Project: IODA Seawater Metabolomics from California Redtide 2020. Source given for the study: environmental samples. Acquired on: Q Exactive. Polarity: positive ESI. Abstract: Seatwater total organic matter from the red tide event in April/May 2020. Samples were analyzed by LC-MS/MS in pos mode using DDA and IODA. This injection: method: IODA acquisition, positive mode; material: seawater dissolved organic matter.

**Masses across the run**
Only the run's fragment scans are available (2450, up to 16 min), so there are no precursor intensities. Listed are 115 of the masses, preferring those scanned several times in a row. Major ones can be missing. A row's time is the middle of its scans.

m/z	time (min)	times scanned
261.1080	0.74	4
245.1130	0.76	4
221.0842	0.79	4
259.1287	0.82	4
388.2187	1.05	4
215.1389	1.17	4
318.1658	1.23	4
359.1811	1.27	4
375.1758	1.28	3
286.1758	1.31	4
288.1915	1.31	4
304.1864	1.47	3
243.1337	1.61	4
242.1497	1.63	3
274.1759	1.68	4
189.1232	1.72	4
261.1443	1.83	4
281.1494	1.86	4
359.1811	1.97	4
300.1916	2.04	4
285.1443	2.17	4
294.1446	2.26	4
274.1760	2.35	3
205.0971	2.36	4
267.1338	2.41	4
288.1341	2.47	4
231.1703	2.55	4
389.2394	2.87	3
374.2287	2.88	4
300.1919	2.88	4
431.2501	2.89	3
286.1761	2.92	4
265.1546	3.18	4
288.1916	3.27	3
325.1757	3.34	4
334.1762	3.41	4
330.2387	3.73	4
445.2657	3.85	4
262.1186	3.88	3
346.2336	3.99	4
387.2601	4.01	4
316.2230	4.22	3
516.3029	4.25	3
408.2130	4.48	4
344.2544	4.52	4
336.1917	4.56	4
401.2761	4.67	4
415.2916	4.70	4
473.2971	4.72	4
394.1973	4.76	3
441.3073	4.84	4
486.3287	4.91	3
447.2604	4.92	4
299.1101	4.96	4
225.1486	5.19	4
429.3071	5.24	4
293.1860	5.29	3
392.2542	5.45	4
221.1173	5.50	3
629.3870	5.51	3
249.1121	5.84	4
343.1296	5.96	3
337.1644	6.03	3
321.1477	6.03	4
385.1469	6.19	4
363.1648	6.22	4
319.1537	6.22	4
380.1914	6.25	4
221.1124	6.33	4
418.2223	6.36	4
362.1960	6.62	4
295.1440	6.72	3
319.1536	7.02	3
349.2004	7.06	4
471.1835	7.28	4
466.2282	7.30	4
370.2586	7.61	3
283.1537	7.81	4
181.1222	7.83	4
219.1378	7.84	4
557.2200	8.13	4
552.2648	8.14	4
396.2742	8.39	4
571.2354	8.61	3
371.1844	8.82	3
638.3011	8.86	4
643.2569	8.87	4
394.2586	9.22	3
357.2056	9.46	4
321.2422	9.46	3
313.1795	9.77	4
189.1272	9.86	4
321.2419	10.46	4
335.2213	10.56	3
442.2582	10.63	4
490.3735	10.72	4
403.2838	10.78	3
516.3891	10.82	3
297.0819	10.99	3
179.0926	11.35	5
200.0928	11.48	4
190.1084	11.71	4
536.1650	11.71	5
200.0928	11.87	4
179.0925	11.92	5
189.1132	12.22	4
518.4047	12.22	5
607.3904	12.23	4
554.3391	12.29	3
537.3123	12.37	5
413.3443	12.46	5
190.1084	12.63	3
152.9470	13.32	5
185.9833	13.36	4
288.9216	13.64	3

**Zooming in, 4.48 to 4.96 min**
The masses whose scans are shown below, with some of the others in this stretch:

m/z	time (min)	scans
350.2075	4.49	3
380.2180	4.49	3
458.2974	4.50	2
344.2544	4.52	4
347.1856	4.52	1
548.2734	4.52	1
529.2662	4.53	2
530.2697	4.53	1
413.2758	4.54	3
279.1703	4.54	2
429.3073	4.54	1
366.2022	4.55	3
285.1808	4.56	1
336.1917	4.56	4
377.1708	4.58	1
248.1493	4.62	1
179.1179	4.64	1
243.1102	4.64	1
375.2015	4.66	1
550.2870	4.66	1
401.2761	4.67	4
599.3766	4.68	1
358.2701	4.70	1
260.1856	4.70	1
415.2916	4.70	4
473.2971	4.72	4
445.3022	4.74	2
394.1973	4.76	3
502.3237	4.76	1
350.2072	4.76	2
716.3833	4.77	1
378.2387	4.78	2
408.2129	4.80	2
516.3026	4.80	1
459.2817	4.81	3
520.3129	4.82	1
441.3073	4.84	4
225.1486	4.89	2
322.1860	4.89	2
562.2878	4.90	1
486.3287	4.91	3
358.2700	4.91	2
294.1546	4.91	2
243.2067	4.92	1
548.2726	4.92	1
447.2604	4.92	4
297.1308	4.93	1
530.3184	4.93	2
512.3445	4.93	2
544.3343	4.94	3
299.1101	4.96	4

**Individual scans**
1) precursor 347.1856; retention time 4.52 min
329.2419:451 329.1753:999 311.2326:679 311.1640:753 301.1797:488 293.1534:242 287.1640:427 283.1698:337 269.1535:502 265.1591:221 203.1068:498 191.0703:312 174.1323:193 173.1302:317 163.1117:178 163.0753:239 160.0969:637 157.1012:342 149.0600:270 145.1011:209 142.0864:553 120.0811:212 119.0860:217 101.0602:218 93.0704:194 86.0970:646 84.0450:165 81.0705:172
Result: Neutral losses: H2O to 329.1753, 2 H2O to 311.1640, CH2O2 to 301.1797, C2H4O2 to 287.1640. Small ions: 163.1117 C11H15O+, 160.0969 C7H14NO3+, 157.1012 C12H13+, 142.0864 C7H12NO2+, 120.0811 C8H10N+, 119.0860 C9H11+, 101.0602 C5H9O2+, 93.0704 C7H9+, 86.0970 C5H12N+, 84.0450 C4H6NO+, 81.0705 C6H9+.

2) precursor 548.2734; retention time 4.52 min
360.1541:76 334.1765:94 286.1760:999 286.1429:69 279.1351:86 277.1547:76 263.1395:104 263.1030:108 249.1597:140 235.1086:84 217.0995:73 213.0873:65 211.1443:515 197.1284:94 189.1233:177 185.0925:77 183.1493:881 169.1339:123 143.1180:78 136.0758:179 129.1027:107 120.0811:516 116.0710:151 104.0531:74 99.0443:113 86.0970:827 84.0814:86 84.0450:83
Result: Likely formula C26H37N5O8 ([M+H]+, ion C26H38N5O8+). Class: Polypeptides.
Annotated peaks:
334.1765 C17H24N3O4+
286.1760 C13H24N3O4+
279.1351 C14H19N2O4+
277.1547 C15H21N2O3+
263.1395 C14H19N2O3+
263.1030 C13H15N2O4+
249.1597 C14H21N2O2+
235.1086 C12H15N2O3+
213.0873 C9H13N2O4+
211.1443 C11H19N2O2+
197.1284 C10H17N2O2+
189.1233 C8H17N2O3+
185.0925 C8H13N2O3+
183.1493 C10H19N2O+
169.1339 C9H17N2O+
143.1180 C7H15N2O+
136.0758 C8H10NO+
129.1027 C6H13N2O+
120.0811 C8H10N+
116.0710 C5H10NO2+
99.0443 C5H7O2+
86.0970 C5H12N+
84.0814 C5H10N+
84.0450 C4H6NO+

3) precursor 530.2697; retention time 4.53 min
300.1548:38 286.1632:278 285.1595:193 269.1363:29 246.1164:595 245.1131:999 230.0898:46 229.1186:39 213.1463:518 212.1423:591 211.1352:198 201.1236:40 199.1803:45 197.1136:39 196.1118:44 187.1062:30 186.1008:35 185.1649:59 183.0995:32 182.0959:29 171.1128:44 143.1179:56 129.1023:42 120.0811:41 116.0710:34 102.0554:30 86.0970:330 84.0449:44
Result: Small ions: 143.1179 C7H15N2O+, 86.0970 C5H12N+.

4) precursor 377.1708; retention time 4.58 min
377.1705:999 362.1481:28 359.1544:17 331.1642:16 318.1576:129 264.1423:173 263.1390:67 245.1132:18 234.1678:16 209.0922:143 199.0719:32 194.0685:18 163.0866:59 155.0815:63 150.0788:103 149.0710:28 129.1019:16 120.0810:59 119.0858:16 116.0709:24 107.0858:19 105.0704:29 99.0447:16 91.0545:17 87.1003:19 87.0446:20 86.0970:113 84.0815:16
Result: Best ion formula, uncertain: C19H25N2O6+. This ion alone may not settle the call.
Annotated peaks:
377.1705 C19H25N2O6+ precursor
362.1481 C18H22N2O6+•
318.1576 C17H22N2O4+•
263.1390 C14H19N2O3+
245.1132 C10H17N2O5+
209.0922 C10H13N2O3+
199.0719 C8H11N2O4+
194.0685 C9H10N2O3+•
163.0866 C9H11N2O+
155.0815 C7H11N2O2+
150.0788 C8H10N2O+•
149.0710 C8H9N2O+
129.1019 C6H13N2O+
120.0810 C8H10N+
119.0858 C9H11+
116.0709 C5H10NO2+
107.0858 C8H11+
105.0704 C8H9+
99.0447 C5H7O2+
91.0545 C7H7+
87.0446 C4H7O2+
86.0970 C5H12N+
84.0815 C5H10N+

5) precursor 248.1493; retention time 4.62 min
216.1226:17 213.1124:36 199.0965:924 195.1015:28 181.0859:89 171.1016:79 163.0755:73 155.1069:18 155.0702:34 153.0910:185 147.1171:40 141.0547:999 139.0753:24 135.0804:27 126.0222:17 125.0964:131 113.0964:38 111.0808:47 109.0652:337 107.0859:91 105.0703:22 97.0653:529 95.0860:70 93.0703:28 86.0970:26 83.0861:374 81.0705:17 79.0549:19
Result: Likely formula C11H18O5 ([M+NH4]+, ion C11H22NO5+).
Annotated peaks:
199.0965 C10H15O4+
181.0859 C10H13O3+
171.1016 C9H15O3+
163.0755 C10H11O2+
153.0910 C9H13O2+
125.0964 C8H13O+
111.0808 C7H11O+
109.0652 C7H9O+
107.0859 C8H11+
97.0653 C6H9O+
95.0860 C7H11+
83.0861 C6H11+

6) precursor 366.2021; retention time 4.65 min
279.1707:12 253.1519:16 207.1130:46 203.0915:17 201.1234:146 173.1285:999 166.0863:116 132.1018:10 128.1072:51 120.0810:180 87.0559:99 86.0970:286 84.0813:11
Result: Tentatively Ser-Leu-Phe, CC(C)CC(NC(=O)C(N)CO)C(=O)NC(Cc1ccccc1)C(=O)O or a related isomer (C18H27N3O5, [M+H]+). Class: Polypeptides.
Candidates for C18H27N3O5 [M+H]+, with the chance of each:
Ser-Leu-Phe, CC(C)CC(NC(=O)C(N)CO)C(=O)NC(Cc1ccccc1)C(=O)O: 0.26
Ser-Ile-Phe, CCC(C)C(NC(=O)C(N)CO)C(=O)NC(Cc1ccccc1)C(=O)O: 0.07
other: 0.67
Annotated peaks:
207.1130 C11H15N2O2+
201.1234 C9H17N2O3+
173.1285 C8H17N2O2+
166.0863 C9H12NO2+
128.1072 C7H14NO+
120.0810 C8H10N+
87.0559 C3H7N2O+
86.0970 C5H12N+

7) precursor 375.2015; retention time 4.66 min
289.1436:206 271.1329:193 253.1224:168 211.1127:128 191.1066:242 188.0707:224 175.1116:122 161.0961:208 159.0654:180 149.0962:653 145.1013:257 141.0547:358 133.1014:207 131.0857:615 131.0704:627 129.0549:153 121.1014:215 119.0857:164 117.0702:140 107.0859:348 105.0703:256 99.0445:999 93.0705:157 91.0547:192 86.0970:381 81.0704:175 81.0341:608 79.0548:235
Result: Small ions: 159.0654 C7H11O4+, 149.0962 C10H13O+, 141.0547 C7H9O3+, 131.0704 C6H11O3+, 129.0549 C6H9O3+, 121.1014 C9H13+, 119.0857 C9H11+, 117.0702 C9H9+, 107.0859 C8H11+, 105.0703 C8H9+, 99.0445 C5H7O2+, 93.0705 C7H9+, 91.0547 C7H7+, 86.0970 C5H12N+, 81.0704 C6H9+, 81.0341 C5H5O+, 79.0548 C6H7+.

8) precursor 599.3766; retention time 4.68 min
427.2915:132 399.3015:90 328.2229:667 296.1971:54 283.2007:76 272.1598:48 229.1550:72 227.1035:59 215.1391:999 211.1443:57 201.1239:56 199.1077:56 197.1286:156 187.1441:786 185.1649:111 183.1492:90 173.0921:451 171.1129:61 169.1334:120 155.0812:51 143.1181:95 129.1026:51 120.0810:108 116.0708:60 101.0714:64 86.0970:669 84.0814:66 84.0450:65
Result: Likely formula C28H50N6O8 ([M+H]+, ion C28H51N6O8+).
Annotated peaks:
427.2915 C21H39N4O5+
399.3015 C25H39N2O2+
328.2229 C16H30N3O4+
296.1971 C15H26N3O3+
229.1550 C11H21N2O3+
215.1391 C10H19N2O3+
211.1443 C11H19N2O2+
201.1239 C9H17N2O3+
199.1077 C9H15N2O3+
197.1286 C10H17N2O2+
187.1441 C9H19N2O2+
185.1649 C10H21N2O+
183.1492 C10H19N2O+
173.0921 C7H13N2O3+
171.1129 C8H15N2O2+
169.1334 C9H17N2O+
155.0812 C7H11N2O2+
143.1181 C7H15N2O+
129.1026 C6H13N2O+
120.0810 C8H10N+
116.0708 C5H10NO2+
101.0714 C4H9N2O+
86.0970 C5H12N+
84.0814 C5H10N+
84.0450 C4H6NO+

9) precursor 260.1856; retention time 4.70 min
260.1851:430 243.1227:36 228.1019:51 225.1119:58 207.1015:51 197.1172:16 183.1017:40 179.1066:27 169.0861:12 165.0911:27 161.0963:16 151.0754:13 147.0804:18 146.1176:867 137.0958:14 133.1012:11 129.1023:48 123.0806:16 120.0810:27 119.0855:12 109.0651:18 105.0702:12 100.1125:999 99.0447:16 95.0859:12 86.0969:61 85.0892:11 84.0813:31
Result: Best ion formula, uncertain: C13H26NO4+. Class: Carboxylic acids and derivatives.
Annotated peaks:
260.1851 C13H26NO4+ precursor
183.1017 C10H15O3+
146.1176 C7H16NO2+
100.1125 C6H14N+
86.0969 C5H12N+

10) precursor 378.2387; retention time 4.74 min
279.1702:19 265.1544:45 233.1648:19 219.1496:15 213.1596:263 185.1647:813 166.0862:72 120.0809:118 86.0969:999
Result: Tentatively Ile-Val-Phe, CCC(C)C(N)C(=O)NC(C(=O)NC(Cc1ccccc1)C(=O)O)C(C)C or a related isomer (C20H31N3O4, [M+H]+). Class: Polypeptides.
Candidates for C20H31N3O4 [M+H]+, with the chance of each:
Ile-Val-Phe, CCC(C)C(N)C(=O)NC(C(=O)NC(Cc1ccccc1)C(=O)O)C(C)C: 0.13
Leu-Val-Phe, CC(C)CC(N)C(=O)NC(C(=O)NC(Cc1ccccc1)C(=O)O)C(C)C: 0.10
Val-Leu-Phe, CC(C)CC(NC(=O)C(N)C(C)C)C(=O)NC(Cc1ccccc1)C(=O)O: 0.07
Val-Ile-Phe, CCC(C)C(NC(=O)C(N)C(C)C)C(=O)NC(Cc1ccccc1)C(=O)O: 0.06
other: 0.64
Annotated peaks:
265.1544 C14H21N2O3+
213.1596 C11H21N2O2+
185.1647 C10H21N2O+
166.0862 C9H12NO2+
120.0809 C8H10N+
86.0969 C5H12N+

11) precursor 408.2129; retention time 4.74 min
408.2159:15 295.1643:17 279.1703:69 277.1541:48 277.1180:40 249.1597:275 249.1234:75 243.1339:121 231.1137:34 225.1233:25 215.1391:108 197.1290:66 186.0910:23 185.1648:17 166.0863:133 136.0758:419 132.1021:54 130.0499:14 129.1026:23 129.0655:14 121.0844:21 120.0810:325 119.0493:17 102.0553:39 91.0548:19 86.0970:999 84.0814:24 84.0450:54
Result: Likely formula C20H29N3O6 ([M+H]+, ion C20H30N3O6+). Class: Polypeptides.
Candidates for C20H29N3O6 [M+H]+, with the chance of each:
Glu-Leu-Phe, CC(C)CC(NC(=O)C(N)CCC(=O)O)C(=O)NC(Cc1ccccc1)C(=O)O: 0.08
Glu-Ile-Phe, CCC(C)C(NC(=O)C(N)CCC(=O)O)C(=O)NC(Cc1ccccc1)C(=O)O: 0.03
other: 0.89
Annotated peaks:
408.2159 C20H30N3O6+ precursor
279.1703 C15H23N2O3+
277.1541 C15H21N2O3+
277.1180 C14H17N2O4+
249.1597 C14H21N2O2+
249.1234 C13H17N2O3+
243.1339 C11H19N2O4+
215.1391 C10H19N2O3+
197.1290 C10H17N2O2+
166.0863 C9H12NO2+
136.0758 C8H10NO+
132.1021 C6H14NO2+
120.0810 C8H10N+
86.0970 C5H12N+
84.0450 C4H6NO+

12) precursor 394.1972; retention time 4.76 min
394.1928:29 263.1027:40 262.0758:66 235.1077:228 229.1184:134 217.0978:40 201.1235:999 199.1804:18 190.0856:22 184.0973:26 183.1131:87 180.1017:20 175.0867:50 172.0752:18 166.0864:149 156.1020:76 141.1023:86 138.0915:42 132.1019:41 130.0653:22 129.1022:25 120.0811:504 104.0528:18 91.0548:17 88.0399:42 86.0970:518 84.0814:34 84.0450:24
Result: Tentatively Asp-Ile-Phe, CCC(C)C(NC(=O)C(N)CC(=O)O)C(=O)NC(Cc1ccccc1)C(=O)O or a related isomer (C19H27N3O6, [M+H]+). Class: Polypeptides.
Annotated peaks:
235.1077 C12H15N2O3+
229.1184 C10H17N2O4+
217.0978 C12H13N2O2+
201.1235 C9H17N2O3+
183.1131 C9H15N2O2+
175.0867 C10H11N2O+
166.0864 C9H12NO2+
156.1020 C8H14NO2+
141.1023 C7H13N2O+
138.0915 C8H12NO+
132.1019 C6H14NO2+
120.0811 C8H10N+
88.0399 C3H6NO2+
86.0970 C5H12N+

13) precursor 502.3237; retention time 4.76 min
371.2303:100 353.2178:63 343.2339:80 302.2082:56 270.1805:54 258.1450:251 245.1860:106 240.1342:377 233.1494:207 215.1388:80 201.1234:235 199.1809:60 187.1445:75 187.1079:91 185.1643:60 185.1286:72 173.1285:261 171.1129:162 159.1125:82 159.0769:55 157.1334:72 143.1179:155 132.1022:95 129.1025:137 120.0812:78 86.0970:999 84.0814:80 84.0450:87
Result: Likely formula C23H43N5O7 ([M+H]+, ion C23H44N5O7+).
Annotated peaks:
353.2178 C17H29N4O4+
343.2339 C16H31N4O4+
302.2082 C14H28N3O4+
270.1805 C13H24N3O3+
258.1450 C11H20N3O4+
245.1860 C12H25N2O3+
240.1342 C11H18N3O3+
233.1494 C10H21N2O4+
215.1388 C10H19N2O3+
201.1234 C9H17N2O3+
199.1809 C11H23N2O+
187.1445 C9H19N2O2+
187.1079 C8H15N2O3+
185.1643 C10H21N2O+
185.1286 C9H17N2O2+
173.1285 C8H17N2O2+
171.1129 C8H15N2O2+
159.1125 C7H15N2O2+
159.0769 C6H11N2O3+
157.1334 C8H17N2O+
143.1179 C7H15N2O+
132.1022 C6H14NO2+
129.1025 C6H13N2O+
120.0812 C8H10N+
86.0970 C5H12N+
84.0814 C5H10N+
84.0450 C4H6NO+

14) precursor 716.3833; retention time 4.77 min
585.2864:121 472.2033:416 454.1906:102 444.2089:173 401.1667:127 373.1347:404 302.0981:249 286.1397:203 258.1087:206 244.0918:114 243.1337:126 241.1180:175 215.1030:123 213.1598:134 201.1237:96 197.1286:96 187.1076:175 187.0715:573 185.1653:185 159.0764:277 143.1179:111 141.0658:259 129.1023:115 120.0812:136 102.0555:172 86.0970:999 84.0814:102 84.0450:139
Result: Small ions: 159.0764 C6H11N2O3+, 143.1179 C7H15N2O+, 141.0658 C6H9N2O2+, 129.1023 C6H13N2O+, 120.0812 C8H10N+, 102.0555 C4H8NO2+, 86.0970 C5H12N+, 84.0814 C5H10N+, 84.0450 C4H6NO+.

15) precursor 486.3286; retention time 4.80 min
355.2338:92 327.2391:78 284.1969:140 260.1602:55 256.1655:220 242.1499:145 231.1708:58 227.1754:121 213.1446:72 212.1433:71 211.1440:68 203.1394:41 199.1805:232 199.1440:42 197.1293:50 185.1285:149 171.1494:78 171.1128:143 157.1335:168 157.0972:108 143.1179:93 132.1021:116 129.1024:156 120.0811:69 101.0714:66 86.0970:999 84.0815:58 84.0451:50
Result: Likely formula C23H43N5O6 ([M+H]+, ion C23H44N5O6+).
Annotated peaks:
355.2338 C17H31N4O4+
327.2391 C16H31N4O3+
284.1969 C14H26N3O3+
260.1602 C11H22N3O4+
256.1655 C12H22N3O3+
242.1499 C11H20N3O3+
231.1708 C11H23N2O3+
227.1754 C12H23N2O2+
212.1433 C15H18N+
211.1440 C11H19N2O2+
203.1394 C9H19N2O3+
199.1805 C11H23N2O+
199.1440 C10H19N2O2+
197.1293 C10H17N2O2+
185.1285 C9H17N2O2+
171.1494 C9H19N2O+
171.1128 C8H15N2O2+
157.1335 C8H17N2O+
157.0972 C7H13N2O2+
143.1179 C7H15N2O+
132.1021 C6H14NO2+
129.1024 C6H13N2O+
120.0811 C8H10N+
101.0714 C4H9N2O+
86.0970 C5H12N+
84.0815 C5H10N+
84.0451 C4H6NO+

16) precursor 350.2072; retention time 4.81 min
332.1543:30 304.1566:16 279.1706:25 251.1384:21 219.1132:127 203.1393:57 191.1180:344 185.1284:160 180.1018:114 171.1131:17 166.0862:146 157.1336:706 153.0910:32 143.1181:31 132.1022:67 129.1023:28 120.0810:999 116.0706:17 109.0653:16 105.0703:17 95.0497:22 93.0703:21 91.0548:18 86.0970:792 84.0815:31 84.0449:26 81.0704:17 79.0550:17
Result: Likely formula C18H27N3O4 ([M+H]+, ion C18H28N3O4+).
Candidates for C18H27N3O4 [M+H]+, with the chance of each:
Ala-Phe-Leu, CC(C)CC(NC(=O)C(Cc1ccccc1)NC(=O)C(C)N)C(=O)O: 0.16
Ala-Phe-Ile, CCC(C)C(NC(=O)C(Cc1ccccc1)NC(=O)C(C)N)C(=O)O: 0.12
other: 0.72
Annotated peaks:
219.1132 C12H15N2O2+
203.1393 C9H19N2O3+
191.1180 C11H15N2O+
185.1284 C9H17N2O2+
180.1018 C10H14NO2+
166.0862 C9H12NO2+
157.1336 C8H17N2O+
132.1022 C6H14NO2+
120.0810 C8H10N+
86.0970 C5H12N+

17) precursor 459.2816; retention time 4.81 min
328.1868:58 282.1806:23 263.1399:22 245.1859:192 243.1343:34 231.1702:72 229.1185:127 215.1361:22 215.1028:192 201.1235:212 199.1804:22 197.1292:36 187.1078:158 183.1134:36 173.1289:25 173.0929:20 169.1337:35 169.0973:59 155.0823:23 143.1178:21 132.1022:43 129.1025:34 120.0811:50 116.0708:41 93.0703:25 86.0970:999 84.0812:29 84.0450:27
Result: Tentatively CCC(C)C(N)C(=O)NC(CC(C)C)C(=O)NC(CC(=O)O)C(=O)NC(C(=O)O)C(C)C or a related isomer (C21H38N4O7, [M+H]+). Class: Polypeptides.
Annotated peaks:
328.1868 C15H26N3O5+
245.1859 C12H25N2O3+
231.1702 C11H23N2O3+
229.1185 C10H17N2O4+
215.1028 C9H15N2O4+
201.1235 C9H17N2O3+
187.1078 C8H15N2O3+
169.0973 C8H13N2O2+
132.1022 C6H14NO2+
120.0811 C8H10N+
116.0708 C5H10NO2+
86.0970 C5H12N+

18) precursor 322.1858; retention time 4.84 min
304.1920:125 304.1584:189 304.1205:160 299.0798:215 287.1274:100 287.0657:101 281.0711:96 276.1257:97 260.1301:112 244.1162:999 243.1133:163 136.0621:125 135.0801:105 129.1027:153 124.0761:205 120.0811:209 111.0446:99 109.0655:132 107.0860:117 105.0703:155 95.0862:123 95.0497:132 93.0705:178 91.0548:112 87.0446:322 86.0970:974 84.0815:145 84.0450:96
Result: Small ions: 136.0621 C5H6N5+, 129.1027 C6H13N2O+, 124.0761 C7H10NO+, 120.0811 C8H10N+, 111.0446 C6H7O2+, 107.0860 C8H11+, 105.0703 C8H9+, 95.0862 C7H11+, 95.0497 C6H7O+, 93.0705 C7H9+, 91.0548 C7H7+, 87.0446 C4H7O2+, 86.0970 C5H12N+, 84.0450 C4H6NO+.

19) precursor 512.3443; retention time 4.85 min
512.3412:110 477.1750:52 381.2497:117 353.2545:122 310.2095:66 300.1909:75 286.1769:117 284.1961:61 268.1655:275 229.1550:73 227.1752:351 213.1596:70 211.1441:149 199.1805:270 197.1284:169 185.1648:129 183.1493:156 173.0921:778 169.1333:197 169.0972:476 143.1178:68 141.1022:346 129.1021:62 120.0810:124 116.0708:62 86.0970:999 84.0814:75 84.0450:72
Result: Likely formula C25H45N5O6 ([M+H]+, ion C25H46N5O6+).
Annotated peaks:
512.3412 C25H46N5O6+ precursor
381.2497 C19H33N4O4+
353.2545 C18H33N4O3+
310.2095 C11H28N5O5+
286.1769 C13H24N3O4+
284.1961 C14H26N3O3+
268.1655 C13H22N3O3+
229.1550 C11H21N2O3+
227.1752 C12H23N2O2+
213.1596 C11H21N2O2+
211.1441 C11H19N2O2+
199.1805 C11H23N2O+
197.1284 C10H17N2O2+
185.1648 C10H21N2O+
183.1493 C10H19N2O+
173.0921 C7H13N2O3+
169.1333 C9H17N2O+
169.0972 C8H13N2O2+
143.1178 C7H15N2O+
141.1022 C7H13N2O+
129.1021 C6H13N2O+
120.0810 C8H10N+
116.0708 C5H10NO2+
86.0970 C5H12N+
84.0814 C5H10N+
84.0450 C4H6NO+

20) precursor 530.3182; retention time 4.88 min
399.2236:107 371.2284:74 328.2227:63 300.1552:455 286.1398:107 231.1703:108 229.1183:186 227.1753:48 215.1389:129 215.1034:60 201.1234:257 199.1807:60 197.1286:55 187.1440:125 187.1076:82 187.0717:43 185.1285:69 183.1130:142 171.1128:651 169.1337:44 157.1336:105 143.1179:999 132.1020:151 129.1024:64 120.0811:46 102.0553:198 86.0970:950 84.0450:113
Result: Likely formula C24H43N5O8 ([M+H]+, ion C24H44N5O8+).
Annotated peaks:
399.2236 C18H31N4O6+
371.2284 C17H31N4O5+
328.2227 C16H30N3O4+
300.1552 C13H22N3O5+
286.1398 C12H20N3O5+
231.1703 C11H23N2O3+
229.1183 C10H17N2O4+
227.1753 C12H23N2O2+
215.1389 C10H19N2O3+
215.1034 C9H15N2O4+
201.1234 C9H17N2O3+
199.1807 C11H23N2O+
197.1286 C10H17N2O2+
187.1440 C9H19N2O2+
187.1076 C8H15N2O3+
187.0717 C7H11N2O4+
185.1285 C9H17N2O2+
183.1130 C9H15N2O2+
171.1128 C8H15N2O2+
169.1337 C9H17N2O+
157.1336 C8H17N2O+
143.1179 C7H15N2O+
132.1020 C6H14NO2+
129.1024 C6H13N2O+
120.0811 C8H10N+
102.0553 C4H8NO2+
86.0970 C5H12N+
84.0450 C4H6NO+

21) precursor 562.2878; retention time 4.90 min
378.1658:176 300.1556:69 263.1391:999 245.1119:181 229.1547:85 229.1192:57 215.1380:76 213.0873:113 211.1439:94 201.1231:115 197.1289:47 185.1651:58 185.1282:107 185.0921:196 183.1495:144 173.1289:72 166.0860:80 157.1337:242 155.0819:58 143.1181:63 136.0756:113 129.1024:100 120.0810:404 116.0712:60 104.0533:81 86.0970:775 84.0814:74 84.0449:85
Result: Small ions: 173.1289 C8H17N2O2+, 157.1337 C8H17N2O+, 155.0819 C7H11N2O2+, 143.1181 C7H15N2O+, 136.0756 C8H10NO+, 129.1024 C6H13N2O+, 120.0810 C8H10N+, 116.0712 C5H10NO2+, 86.0970 C5H12N+, 84.0814 C5H10N+, 84.0449 C4H6NO+.

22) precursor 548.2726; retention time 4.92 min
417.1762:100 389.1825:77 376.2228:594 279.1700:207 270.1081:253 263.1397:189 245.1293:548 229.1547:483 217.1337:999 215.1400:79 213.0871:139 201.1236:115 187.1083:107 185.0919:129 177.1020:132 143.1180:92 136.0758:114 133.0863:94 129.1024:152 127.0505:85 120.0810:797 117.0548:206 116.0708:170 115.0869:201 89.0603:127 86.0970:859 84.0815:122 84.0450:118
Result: Best ion formula, uncertain: C26H38N5O8+.
Annotated peaks:
417.1762 C20H25N4O6+
389.1825 C19H25N4O5+
376.2228 C20H30N3O4+
279.1700 C15H23N2O3+
270.1081 C11H16N3O5+
263.1397 C14H19N2O3+
245.1293 C14H17N2O2+
229.1547 C11H21N2O3+
217.1337 C13H17N2O+
215.1400 C10H19N2O3+
213.0871 C9H13N2O4+
201.1236 C9H17N2O3+
187.1083 C8H15N2O3+
185.0919 C8H13N2O3+
177.1020 C10H13N2O+
143.1180 C7H15N2O+
136.0758 C8H10NO+
129.1024 C6H13N2O+
127.0505 C5H7N2O2+
120.0810 C8H10N+
117.0548 C5H9O3+
116.0708 C5H10NO2+
115.0869 C5H11N2O+
89.0603 C4H9O2+
86.0970 C5H12N+
84.0815 C5H10N+
84.0450 C4H6NO+

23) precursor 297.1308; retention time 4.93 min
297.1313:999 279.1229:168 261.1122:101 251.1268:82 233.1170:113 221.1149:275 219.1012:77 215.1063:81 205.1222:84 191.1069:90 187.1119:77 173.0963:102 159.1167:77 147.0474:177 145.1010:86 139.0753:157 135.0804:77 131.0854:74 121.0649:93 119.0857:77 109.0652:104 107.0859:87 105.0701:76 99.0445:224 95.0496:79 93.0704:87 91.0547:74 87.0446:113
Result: Neutral losses: CH2O2 to 251.1268. Small ions: 159.1167 C12H15+, 135.0804 C9H11O+, 121.0649 C8H9O+, 119.0857 C9H11+, 109.0652 C7H9O+, 107.0859 C8H11+, 105.0701 C8H9+, 99.0445 C5H7O2+, 95.0496 C6H7O+, 93.0704 C7H9+, 91.0547 C7H7+, 87.0446 C4H7O2+.

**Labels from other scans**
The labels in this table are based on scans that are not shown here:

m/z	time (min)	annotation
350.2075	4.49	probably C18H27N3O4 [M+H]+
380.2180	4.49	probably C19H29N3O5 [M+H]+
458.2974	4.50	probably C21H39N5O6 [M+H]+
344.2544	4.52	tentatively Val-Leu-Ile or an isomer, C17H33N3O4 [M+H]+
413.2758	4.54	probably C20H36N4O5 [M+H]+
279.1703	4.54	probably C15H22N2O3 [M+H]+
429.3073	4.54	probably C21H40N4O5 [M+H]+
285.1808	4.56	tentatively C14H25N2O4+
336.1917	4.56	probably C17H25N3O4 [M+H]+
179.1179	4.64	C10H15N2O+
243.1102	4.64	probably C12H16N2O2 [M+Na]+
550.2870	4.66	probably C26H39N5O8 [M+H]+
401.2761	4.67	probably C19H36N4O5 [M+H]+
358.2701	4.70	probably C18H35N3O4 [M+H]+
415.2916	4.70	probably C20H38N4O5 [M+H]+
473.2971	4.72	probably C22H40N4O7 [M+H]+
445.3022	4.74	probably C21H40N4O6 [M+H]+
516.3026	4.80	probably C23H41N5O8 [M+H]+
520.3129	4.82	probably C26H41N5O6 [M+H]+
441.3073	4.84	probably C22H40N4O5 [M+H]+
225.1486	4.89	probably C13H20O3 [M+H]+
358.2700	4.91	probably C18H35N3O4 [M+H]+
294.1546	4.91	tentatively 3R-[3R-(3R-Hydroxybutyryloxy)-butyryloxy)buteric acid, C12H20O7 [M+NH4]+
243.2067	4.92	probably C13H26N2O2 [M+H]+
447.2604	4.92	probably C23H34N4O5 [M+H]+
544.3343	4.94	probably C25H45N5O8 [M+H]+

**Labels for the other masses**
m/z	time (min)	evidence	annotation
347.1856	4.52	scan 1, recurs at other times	unlabelled (perhaps background, or a peak's tail)
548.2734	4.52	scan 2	probably C26H37N5O8 [M+H]+
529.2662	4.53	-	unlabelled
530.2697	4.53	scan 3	unlabelled
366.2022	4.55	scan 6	tentatively Ser-Leu-Phe or an isomer, C18H27N3O5 [M+H]+
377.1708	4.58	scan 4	tentatively C19H25N2O6+
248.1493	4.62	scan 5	probably C11H18O5 [M+NH4]+
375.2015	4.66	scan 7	unlabelled
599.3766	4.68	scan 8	probably C28H50N6O8 [M+H]+
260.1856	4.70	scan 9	tentatively C13H26NO4+
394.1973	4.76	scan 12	tentatively Asp-Ile-Phe or an isomer, C19H27N3O6 [M+H]+
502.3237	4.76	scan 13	probably C23H43N5O7 [M+H]+
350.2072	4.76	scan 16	probably C18H27N3O4 [M+H]+
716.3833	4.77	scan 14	unlabelled
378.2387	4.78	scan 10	tentatively Ile-Val-Phe or an isomer, C20H31N3O4 [M+H]+
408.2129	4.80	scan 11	probably C20H29N3O6 [M+H]+
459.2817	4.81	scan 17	tentatively CCC(C)C(N)C(=O)NC(CC(C)C)C(=O)NC(CC(=O)O)C(=O)NC(C(=O)O)C(C)C or an isomer, C21H38N4O7 [M+H]+
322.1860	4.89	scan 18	unlabelled
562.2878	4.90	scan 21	unlabelled
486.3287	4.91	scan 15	probably C23H43N5O6 [M+H]+
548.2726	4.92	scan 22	tentatively C26H38N5O8+
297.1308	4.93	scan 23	unlabelled
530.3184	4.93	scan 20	probably C24H43N5O8 [M+H]+
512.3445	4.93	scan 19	probably C25H45N5O6 [M+H]+
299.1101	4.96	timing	probably [M+Na]+ of the molecule that gives 294.1546 (C12H20O7)

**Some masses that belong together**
- At 4.91 min, 2 masses probably come from one molecule, tentatively 3R-[3R-(3R-Hydroxybutyryloxy)-butyryloxy)buteric acid (C12H20O7): 294.1546 [M+NH4]+ and 299.1101 [M+Na]+.